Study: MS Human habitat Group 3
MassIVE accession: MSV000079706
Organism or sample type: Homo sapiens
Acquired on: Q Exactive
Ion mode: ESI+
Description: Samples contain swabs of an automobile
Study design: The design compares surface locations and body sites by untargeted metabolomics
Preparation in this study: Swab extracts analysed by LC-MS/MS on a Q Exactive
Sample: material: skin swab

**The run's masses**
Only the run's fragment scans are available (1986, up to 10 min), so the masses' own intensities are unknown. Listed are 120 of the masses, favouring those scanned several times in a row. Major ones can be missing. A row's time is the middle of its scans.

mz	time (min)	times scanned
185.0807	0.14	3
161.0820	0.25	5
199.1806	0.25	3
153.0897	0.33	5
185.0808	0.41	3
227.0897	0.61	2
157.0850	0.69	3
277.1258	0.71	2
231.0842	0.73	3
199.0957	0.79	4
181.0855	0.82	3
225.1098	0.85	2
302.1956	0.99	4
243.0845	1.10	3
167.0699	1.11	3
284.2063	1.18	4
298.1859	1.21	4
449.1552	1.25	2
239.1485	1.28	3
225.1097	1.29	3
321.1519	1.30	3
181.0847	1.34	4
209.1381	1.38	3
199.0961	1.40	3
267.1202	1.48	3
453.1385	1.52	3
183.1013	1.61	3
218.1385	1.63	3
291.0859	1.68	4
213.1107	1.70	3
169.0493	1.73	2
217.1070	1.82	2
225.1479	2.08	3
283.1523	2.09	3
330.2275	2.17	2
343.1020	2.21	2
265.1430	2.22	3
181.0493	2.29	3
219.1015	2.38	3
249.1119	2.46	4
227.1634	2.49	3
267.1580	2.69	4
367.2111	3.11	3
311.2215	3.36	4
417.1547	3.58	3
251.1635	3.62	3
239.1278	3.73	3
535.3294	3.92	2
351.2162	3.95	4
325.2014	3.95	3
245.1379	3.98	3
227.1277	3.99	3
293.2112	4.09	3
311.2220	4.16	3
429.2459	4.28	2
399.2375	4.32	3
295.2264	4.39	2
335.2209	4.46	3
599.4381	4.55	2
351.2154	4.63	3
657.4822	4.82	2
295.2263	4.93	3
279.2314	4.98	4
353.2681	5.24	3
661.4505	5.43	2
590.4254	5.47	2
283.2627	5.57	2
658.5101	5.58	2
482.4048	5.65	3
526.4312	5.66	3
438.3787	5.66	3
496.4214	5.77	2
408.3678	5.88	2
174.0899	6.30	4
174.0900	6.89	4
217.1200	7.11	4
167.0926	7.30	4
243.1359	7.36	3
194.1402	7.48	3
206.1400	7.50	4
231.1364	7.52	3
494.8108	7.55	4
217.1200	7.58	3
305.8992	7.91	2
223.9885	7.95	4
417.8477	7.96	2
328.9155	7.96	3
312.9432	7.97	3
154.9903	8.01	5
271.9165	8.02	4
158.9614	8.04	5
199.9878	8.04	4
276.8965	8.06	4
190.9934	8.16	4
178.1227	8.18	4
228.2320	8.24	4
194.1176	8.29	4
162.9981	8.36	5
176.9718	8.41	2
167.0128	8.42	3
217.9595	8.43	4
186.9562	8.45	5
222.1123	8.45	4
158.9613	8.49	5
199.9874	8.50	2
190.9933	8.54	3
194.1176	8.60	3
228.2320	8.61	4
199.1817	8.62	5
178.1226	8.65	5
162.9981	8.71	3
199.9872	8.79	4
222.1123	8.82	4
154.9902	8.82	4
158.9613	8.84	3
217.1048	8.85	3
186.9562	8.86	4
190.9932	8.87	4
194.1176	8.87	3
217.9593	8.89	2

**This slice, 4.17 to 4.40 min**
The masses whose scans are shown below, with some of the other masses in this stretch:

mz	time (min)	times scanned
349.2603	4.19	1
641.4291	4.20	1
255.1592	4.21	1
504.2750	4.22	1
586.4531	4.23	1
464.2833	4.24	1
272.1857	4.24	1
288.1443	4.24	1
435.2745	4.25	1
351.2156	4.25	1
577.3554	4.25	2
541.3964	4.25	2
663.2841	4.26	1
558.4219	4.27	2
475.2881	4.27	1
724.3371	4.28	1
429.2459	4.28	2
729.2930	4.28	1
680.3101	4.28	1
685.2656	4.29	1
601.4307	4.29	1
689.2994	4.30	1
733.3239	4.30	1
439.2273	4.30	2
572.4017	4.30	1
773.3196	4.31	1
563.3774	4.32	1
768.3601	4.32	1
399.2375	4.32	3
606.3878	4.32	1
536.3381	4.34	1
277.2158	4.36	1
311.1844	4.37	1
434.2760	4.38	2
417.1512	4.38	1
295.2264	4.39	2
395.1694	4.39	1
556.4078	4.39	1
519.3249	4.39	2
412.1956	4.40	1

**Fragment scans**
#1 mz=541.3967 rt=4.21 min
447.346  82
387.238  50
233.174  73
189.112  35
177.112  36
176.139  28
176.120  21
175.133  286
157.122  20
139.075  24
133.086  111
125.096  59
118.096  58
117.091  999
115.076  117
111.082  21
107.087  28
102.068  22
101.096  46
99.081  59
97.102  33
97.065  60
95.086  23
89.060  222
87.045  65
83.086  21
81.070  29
Tentatively PPG (9), CC(O)COC(C)COC(C)COC(C)COC(C)COC(C)COC(C)COC(C)COC(C)CO or a related isomer (C27H56O10, [M+H]+). (p = 0.67).
Ranked candidates for C27H56O10 [M+H]+: 33% PPG (9), CC(O)COC(C)COC(C)COC(C)COC(C)COC(C)COC(C)COC(C)COC(C)CO; 67% something else
Annotated peaks: 233.174 C12H25O4+; 175.133 C9H19O3+; 125.096 C8H13O+; 117.091 C6H13O2+; 115.076 C6H11O2+; 101.096 C6H13O+; 99.081 C6H11O+; 97.065 C6H9O+; 89.060 C4H9O2+; 87.045 C4H7O2+

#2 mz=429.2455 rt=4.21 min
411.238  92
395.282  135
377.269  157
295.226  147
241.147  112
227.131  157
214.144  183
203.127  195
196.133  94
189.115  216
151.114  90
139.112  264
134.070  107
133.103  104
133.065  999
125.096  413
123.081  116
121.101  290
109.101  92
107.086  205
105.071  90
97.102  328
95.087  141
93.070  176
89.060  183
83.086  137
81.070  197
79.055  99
Fragments with one fitting formula: 125.096 C8H13O+, 123.081 C8H11O+, 121.101 C9H13+, 109.101 C8H13+, 107.086 C8H11+, 97.102 C7H13+, 93.070 C7H9+, 89.060 C4H9O2+, 83.086 C6H11+, 81.070 C6H9+, 79.055 C6H7+.

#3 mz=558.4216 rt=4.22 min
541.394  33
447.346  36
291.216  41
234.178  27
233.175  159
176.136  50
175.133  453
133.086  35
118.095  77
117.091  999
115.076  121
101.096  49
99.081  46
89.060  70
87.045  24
Comes out with scan 1, and together they fit one molecule, C27H56O10, as [M+H]+ there and [M+NH4]+ here. Tentatively PPG (9), CC(O)COC(C)COC(C)COC(C)COC(C)COC(C)COC(C)COC(C)COC(C)CO (C27H56O10, [M+NH4]+). (p = 0.67).
Ranked candidates for C27H56O10 [M+NH4]+: 67% PPG (9), CC(O)COC(C)COC(C)COC(C)COC(C)COC(C)COC(C)COC(C)COC(C)CO; 33% something else
Annotated peaks: 291.216 C15H31O5+; 233.175 C12H25O4+; 175.133 C9H19O3+; 117.091 C6H13O2+; 115.076 C6H11O2+; 101.096 C6H13O+; 99.081 C6H11O+; 89.060 C4H9O2+

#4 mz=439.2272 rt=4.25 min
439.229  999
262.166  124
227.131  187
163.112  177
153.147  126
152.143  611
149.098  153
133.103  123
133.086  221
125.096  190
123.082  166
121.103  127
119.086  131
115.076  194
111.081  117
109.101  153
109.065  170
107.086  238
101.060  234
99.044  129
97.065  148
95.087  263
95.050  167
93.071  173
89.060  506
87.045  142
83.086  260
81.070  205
Fragments with one fitting formula: 152.143 C10H18N+, 125.096 C8H13O+, 119.086 C9H11+, 115.076 C6H11O2+, 111.081 C7H11O+, 109.101 C8H13+, 109.065 C7H9O+, 107.086 C8H11+, 101.060 C5H9O2+, 99.044 C5H7O2+, 97.065 C6H9O+, 95.050 C6H7O+, 89.060 C4H9O2+, 87.045 C4H7O2+, 83.086 C6H11+, 81.070 C6H9+.

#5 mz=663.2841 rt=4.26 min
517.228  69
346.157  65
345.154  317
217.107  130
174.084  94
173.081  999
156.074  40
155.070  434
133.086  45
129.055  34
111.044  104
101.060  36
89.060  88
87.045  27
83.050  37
Composition C30H47O16+; not identified further. This ion alone may not settle the call. (p = 0.91).
Annotated peaks: 517.228 C24H37O12+; 345.154 C16H25O8+; 217.107 C10H17O5+; 173.081 C8H13O4+; 155.070 C8H11O3+; 111.044 C6H7O2+; 89.060 C4H9O2+

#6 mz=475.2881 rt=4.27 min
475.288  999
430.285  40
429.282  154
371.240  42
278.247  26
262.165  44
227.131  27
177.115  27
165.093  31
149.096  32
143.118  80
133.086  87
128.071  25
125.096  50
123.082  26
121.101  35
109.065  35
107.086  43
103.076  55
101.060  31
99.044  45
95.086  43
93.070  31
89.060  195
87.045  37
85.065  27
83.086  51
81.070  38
Tentative composition C22H44NaO9+. This ion alone may not settle the call. (p = 0.63).
Annotated peaks: 475.288 C22H44NaO9+ (precursor); 429.282 C21H42NaO7+; 371.240 C18H36NaO6+; 149.096 C10H13O+; 125.096 C8H13O+; 121.101 C9H13+; 109.065 C7H9O+; 107.086 C8H11+; 103.076 C5H11O2+; 101.060 C5H9O2+; 99.044 C5H7O2+; 95.086 C7H11+; 93.070 C7H9+; 89.060 C4H9O2+; 87.045 C4H7O2+; 85.065 C5H9O+; 83.086 C6H11+; 81.070 C6H9+

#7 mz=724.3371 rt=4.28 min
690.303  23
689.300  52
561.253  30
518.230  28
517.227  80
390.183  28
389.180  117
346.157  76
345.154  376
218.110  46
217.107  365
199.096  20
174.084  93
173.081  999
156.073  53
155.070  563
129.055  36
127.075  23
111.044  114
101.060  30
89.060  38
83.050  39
Likely formula C32H50O17 ([M+NH4]+, ion C32H54NO17+). (p = 0.77).
Annotated peaks: 689.300 C32H49O16+; 517.227 C24H37O12+; 389.180 C18H29O9+; 345.154 C16H25O8+; 217.107 C10H17O5+; 173.081 C8H13O4+; 155.070 C8H11O3+; 111.044 C6H7O2+

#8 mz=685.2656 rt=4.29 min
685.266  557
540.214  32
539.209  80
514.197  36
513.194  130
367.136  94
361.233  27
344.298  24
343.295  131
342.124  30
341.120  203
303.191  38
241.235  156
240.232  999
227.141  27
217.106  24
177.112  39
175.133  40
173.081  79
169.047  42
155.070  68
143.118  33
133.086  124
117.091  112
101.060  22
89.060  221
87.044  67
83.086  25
Composition C30H46NaO16+; not identified further. This ion alone may not settle the call.

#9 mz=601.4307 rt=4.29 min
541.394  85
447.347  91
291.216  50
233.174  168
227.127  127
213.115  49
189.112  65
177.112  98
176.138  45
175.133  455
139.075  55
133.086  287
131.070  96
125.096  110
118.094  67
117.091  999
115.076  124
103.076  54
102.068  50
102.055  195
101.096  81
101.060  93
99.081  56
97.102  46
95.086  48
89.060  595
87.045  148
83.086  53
Fragments with one fitting formula: 131.070 C6H11O3+, 125.096 C8H13O+, 117.091 C6H13O2+, 115.076 C6H11O2+, 103.076 C5H11O2+, 102.055 C4H8NO2+, 101.096 C6H13O+, 101.060 C5H9O2+, 99.081 C6H11O+, 89.060 C4H9O2+, 87.045 C4H7O2+, 83.086 C6H11+.

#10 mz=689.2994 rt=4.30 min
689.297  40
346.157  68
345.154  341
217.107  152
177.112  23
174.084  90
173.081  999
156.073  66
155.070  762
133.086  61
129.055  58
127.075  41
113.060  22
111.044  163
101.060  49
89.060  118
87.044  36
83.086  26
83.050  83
Elutes with scan 7, and the two masses fit one molecule, C32H50O17, as [M+NH4]+ there and [M+H-H2O]+ here. So this ion is probably C32H49O16+.
Annotated peaks: 689.297 C32H49O16+ (precursor); 345.154 C16H25O8+; 217.107 C10H17O5+; 173.081 C8H13O4+; 155.070 C8H11O3+; 129.055 C6H9O3+; 127.075 C7H11O2+; 111.044 C6H7O2+; 101.060 C5H9O2+; 89.060 C4H9O2+; 83.050 C5H7O+

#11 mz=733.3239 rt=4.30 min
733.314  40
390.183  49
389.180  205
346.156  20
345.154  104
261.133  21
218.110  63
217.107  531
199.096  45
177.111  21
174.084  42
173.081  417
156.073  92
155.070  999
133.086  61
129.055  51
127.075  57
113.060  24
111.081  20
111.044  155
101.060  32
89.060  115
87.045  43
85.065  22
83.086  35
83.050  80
Formula candidates: C32H54NaO17+ 0.22; C34H53O17+ 0.15; C41H49O12+ 0.10. Fragments with one fitting formula: 129.055 C6H9O3+, 127.075 C7H11O2+, 111.044 C6H7O2+, 89.060 C4H9O2+, 83.050 C5H7O+.

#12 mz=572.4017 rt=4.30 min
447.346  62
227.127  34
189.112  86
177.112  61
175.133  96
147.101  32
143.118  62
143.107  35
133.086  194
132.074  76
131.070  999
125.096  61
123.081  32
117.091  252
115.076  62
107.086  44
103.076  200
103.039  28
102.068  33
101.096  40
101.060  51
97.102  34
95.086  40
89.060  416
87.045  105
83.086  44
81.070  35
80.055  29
Likely formula C27H54O11 ([M+NH4]+, ion C27H58NO11+). A better scan would help confirm this. (p = 0.81).
Annotated peaks: 189.112 C9H17O4+; 177.112 C8H17O4+; 175.133 C9H19O3+; 131.070 C6H11O3+; 125.096 C8H13O+; 117.091 C6H13O2+; 115.076 C6H11O2+; 107.086 C8H11+; 103.076 C5H11O2+; 101.096 C6H13O+; 101.060 C5H9O2+; 95.086 C7H11+; 89.060 C4H9O2+; 87.045 C4H7O2+; 83.086 C6H11+

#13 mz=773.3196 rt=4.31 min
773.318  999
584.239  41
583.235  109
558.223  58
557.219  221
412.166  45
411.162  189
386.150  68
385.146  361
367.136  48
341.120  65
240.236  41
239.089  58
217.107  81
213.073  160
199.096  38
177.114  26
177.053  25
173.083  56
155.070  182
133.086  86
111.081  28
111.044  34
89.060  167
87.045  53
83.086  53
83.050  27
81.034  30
Tentative composition C34H54NaO18+. (p = 0.69).
Ranked candidates for C34H54O18 [M+Na]+: 10% O=C(CCCCC(=O)OCCOC(=O)CCCCC(=O)OCCOC(=O)CCCCC(=O)OCCOC(=O)CCCCC(=O)OCCO)OCCO (in silico); 90% something else
Annotated peaks: 773.318 C34H54NaO18+ (precursor); 583.235 C26H40NaO13+; 557.219 C24H38NaO13+; 411.162 C18H28NaO9+; 385.146 C16H26NaO9+; 367.136 C16H24NaO8+; 341.120 C14H22NaO8+; 239.089 C10H16NaO5+; 217.107 C10H17O5+; 213.073 C8H14NaO5+; 199.096 C10H15O4+; 177.053 C8H10NaO3+; 155.070 C8H11O3+; 111.081 C7H11O+; 111.044 C6H7O2+; 89.060 C4H9O2+; 87.045 C4H7O2+; 83.086 C6H11+; 83.050 C5H7O+; 81.034 C5H5O+

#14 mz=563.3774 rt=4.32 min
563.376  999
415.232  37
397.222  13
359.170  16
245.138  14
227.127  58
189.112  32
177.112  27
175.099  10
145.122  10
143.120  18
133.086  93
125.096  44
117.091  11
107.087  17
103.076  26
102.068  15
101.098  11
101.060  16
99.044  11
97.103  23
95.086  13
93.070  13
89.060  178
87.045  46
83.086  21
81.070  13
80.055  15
Appears at about the same time as scan 1, and the two masses fit one molecule, C27H56O10, as [M+H]+ there and [M+Na]+ here. Tentatively PPG (9), CC(O)COC(C)COC(C)COC(C)COC(C)COC(C)COC(C)COC(C)COC(C)CO (C27H56O10, [M+Na]+). (p = 0.60). Likely class: Organooxygen compounds. This ion alone may not settle the call.
Annotated peaks: 563.376 C27H56NaO10+ (precursor); 245.138 C12H21O5+; 227.127 C12H19O4+; 189.112 C9H17O4+; 177.112 C8H17O4+; 145.122 C8H17O2+; 125.096 C8H13O+; 117.091 C6H13O2+; 103.076 C5H11O2+; 101.060 C5H9O2+; 99.044 C5H7O2+; 95.086 C7H11+; 93.070 C7H9+; 89.060 C4H9O2+; 87.045 C4H7O2+; 83.086 C6H11+; 81.070 C6H9+

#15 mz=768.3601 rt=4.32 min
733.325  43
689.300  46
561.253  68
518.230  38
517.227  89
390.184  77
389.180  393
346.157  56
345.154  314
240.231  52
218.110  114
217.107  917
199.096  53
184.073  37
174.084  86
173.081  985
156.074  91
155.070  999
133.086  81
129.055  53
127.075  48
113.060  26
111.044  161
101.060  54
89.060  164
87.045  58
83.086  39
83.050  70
Fragments with one fitting formula: 129.055 C6H9O3+, 111.044 C6H7O2+, 101.060 C5H9O2+, 89.060 C4H9O2+, 87.045 C4H7O2+, 83.050 C5H7O+.

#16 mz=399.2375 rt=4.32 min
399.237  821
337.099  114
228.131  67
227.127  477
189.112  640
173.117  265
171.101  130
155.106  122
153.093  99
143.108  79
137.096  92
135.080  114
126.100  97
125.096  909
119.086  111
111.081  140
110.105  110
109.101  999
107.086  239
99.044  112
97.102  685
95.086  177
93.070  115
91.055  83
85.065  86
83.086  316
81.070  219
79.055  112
Likely formula C21H34O7 ([M+H]+, ion C21H35O7+). (p = 0.72).
Annotated peaks: 399.237 C21H35O7+ (precursor); 227.127 C12H19O4+; 189.112 C9H17O4+; 173.117 C9H17O3+; 171.101 C9H15O3+; 155.106 C9H15O2+; 137.096 C9H13O+; 135.080 C9H11O+; 125.096 C8H13O+; 119.086 C9H11+; 111.081 C7H11O+; 109.101 C8H13+; 107.086 C8H11+; 99.044 C5H7O2+; 97.102 C7H13+; 95.086 C7H11+; 93.070 C7H9+; 91.055 C7H7+; 85.065 C5H9O+; 83.086 C6H11+; 81.070 C6H9+; 79.055 C6H7+

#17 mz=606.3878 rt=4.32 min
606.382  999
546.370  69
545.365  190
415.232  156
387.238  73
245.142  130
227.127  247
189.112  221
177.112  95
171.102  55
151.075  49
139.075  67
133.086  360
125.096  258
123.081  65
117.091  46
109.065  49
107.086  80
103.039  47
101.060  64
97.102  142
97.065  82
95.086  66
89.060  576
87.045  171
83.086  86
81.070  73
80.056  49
Fragments with one fitting formula: 125.096 C8H13O+, 123.081 C8H11O+, 117.091 C6H13O2+, 109.065 C7H9O+, 107.086 C8H11+, 103.039 C4H7O3+, 101.060 C5H9O2+, 97.102 C7H13+, 97.065 C6H9O+, 95.086 C7H11+, 89.060 C4H9O2+, 87.045 C4H7O2+, 83.086 C6H11+, 81.070 C6H9+.

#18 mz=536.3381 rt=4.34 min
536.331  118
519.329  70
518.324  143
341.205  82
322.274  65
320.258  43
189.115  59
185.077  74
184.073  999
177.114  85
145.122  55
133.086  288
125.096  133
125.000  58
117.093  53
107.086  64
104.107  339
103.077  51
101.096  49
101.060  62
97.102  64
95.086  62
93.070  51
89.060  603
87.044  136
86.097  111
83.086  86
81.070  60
Fragments with one fitting formula: 125.096 C8H13O+, 107.086 C8H11+, 104.107 C5H14NO+, 101.060 C5H9O2+, 97.102 C7H13+, 95.086 C7H11+, 93.070 C7H9+, 89.060 C4H9O2+, 87.044 C4H7O2+, 86.097 C5H12N+, 83.086 C6H11+, 81.070 C6H9+.

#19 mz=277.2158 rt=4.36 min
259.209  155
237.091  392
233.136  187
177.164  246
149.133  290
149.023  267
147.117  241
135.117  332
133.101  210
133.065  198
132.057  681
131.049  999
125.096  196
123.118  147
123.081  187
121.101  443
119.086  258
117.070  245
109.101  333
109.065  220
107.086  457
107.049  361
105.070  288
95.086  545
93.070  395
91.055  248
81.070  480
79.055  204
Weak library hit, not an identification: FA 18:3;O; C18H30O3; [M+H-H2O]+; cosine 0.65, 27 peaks. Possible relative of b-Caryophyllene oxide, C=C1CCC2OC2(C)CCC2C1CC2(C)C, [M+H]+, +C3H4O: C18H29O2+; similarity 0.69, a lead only. Formula candidates: C18H29O2+ 0.80. Assuming C18H29O2+: fragments: 177.164 C13H21+, 149.133 C11H17+, 147.117 C11H15+, 135.117 C10H15+, 133.065 C9H9O+, 131.049 C9H7O+, 125.096 C8H13O+, 123.081 C8H11O+, 121.101 C9H13+, 119.086 C9H11+, 117.070 C9H9+, 109.101 C8H13+, 109.065 C7H9O+, 107.086 C8H11+, 107.049 C7H7O+, 105.070 C8H9+, 95.086 C7H11+, 93.070 C7H9+, 91.055 C7H7+, 81.070 C6H9+, 79.055 C6H7+.

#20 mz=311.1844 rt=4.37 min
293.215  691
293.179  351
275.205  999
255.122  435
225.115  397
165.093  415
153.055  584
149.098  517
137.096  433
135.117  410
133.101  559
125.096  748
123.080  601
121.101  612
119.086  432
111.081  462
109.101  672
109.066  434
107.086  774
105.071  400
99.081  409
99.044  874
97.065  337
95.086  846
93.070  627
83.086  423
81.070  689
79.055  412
Composition C17H27O5+; not identified further. A better scan would help confirm this. (p = 0.96).
Annotated peaks: 255.122 C13H19O5+; 153.055 C8H9O3+; 137.096 C9H13O+; 135.117 C10H15+; 125.096 C8H13O+; 123.080 C8H11O+; 121.101 C9H13+; 119.086 C9H11+; 111.081 C7H11O+; 109.101 C8H13+; 107.086 C8H11+; 99.081 C6H11O+; 99.044 C5H7O2+; 97.065 C6H9O+; 95.086 C7H11+; 93.070 C7H9+; 83.086 C6H11+; 81.070 C6H9+; 79.055 C6H7+

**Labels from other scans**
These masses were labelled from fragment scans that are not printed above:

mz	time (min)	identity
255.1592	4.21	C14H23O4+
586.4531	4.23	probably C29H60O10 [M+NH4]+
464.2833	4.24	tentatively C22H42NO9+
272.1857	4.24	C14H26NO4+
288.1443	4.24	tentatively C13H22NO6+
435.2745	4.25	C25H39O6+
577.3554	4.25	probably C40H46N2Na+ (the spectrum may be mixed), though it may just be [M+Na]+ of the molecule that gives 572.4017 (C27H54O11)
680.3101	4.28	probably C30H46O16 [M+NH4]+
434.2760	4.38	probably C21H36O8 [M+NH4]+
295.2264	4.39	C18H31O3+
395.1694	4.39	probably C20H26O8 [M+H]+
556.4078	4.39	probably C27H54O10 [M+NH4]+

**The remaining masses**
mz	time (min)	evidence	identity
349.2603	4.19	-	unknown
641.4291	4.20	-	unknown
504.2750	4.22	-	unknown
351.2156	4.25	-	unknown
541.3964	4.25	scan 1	tentatively PPG (9) or an isomer, C27H56O10 [M+H]+, usually a lab contaminant
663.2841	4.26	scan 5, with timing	probably [M+H]+ of the molecule that gives 680.3101 (C30H46O16)
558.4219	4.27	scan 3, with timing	probably [M+NH4]+ of the molecule that gives 541.3964 (tentatively PPG (9) or an isomer), usually a lab contaminant
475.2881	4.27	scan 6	tentatively C22H44NaO9+
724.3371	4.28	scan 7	probably C32H50O17 [M+NH4]+
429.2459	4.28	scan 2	unknown
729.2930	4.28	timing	probably [M+Na]+ of the molecule that gives 724.3371 (C32H50O17)
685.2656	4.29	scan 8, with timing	probably [M+Na]+ of the molecule that gives 680.3101 (C30H46O16)
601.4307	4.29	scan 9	unknown
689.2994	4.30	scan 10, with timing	probably [M+H-H2O]+ of the molecule that gives 724.3371 (C32H50O17)
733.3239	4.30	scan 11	unknown
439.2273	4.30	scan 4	unknown
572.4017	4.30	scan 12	probably C27H54O11 [M+NH4]+
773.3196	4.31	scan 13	tentatively C34H54NaO18+
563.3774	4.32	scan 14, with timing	probably [M+Na]+ of the molecule that gives 541.3964 (tentatively PPG (9) or an isomer), usually a lab contaminant
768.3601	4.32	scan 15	unknown
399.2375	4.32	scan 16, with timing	probably [M+H-H2O]+ of the molecule that gives 434.2760 (C21H36O8)
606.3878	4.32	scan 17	unknown
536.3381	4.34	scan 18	unknown
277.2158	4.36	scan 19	unknown
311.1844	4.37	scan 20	probably C17H27O5+
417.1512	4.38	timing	probably [M+Na]+ of the molecule that gives 395.1694 (C20H26O8)
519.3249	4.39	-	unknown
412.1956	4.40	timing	probably [M+NH4]+ of the molecule that gives 395.1694 (C20H26O8)

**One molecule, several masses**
- At 4.25 min, 3 masses probably come from one molecule, tentatively PPG (9) or an isomer (C27H56O10), usually a lab contaminant: 541.3964 [M+H]+, 563.3774 [M+Na]+ and 558.4219 [M+NH4]+.
- At 4.28 min, 3 masses probably come from one molecule, C32H50O17: 724.3371 [M+NH4]+, 729.2930 [M+Na]+ and 689.2994 [M+H-H2O]+.
- At 4.28 min, 3 masses probably come from one molecule, C30H46O16: 680.3101 [M+NH4]+, 663.2841 [M+H]+ and 685.2656 [M+Na]+.
- At 4.38 min, 2 masses probably come from one molecule, C21H36O8: 434.2760 [M+NH4]+ and 399.2375 [M+H-H2O]+.
- At 4.39 min, 3 masses probably come from one molecule, C20H26O8: 395.1694 [M+H]+, 417.1512 [M+Na]+ and 412.1956 [M+NH4]+.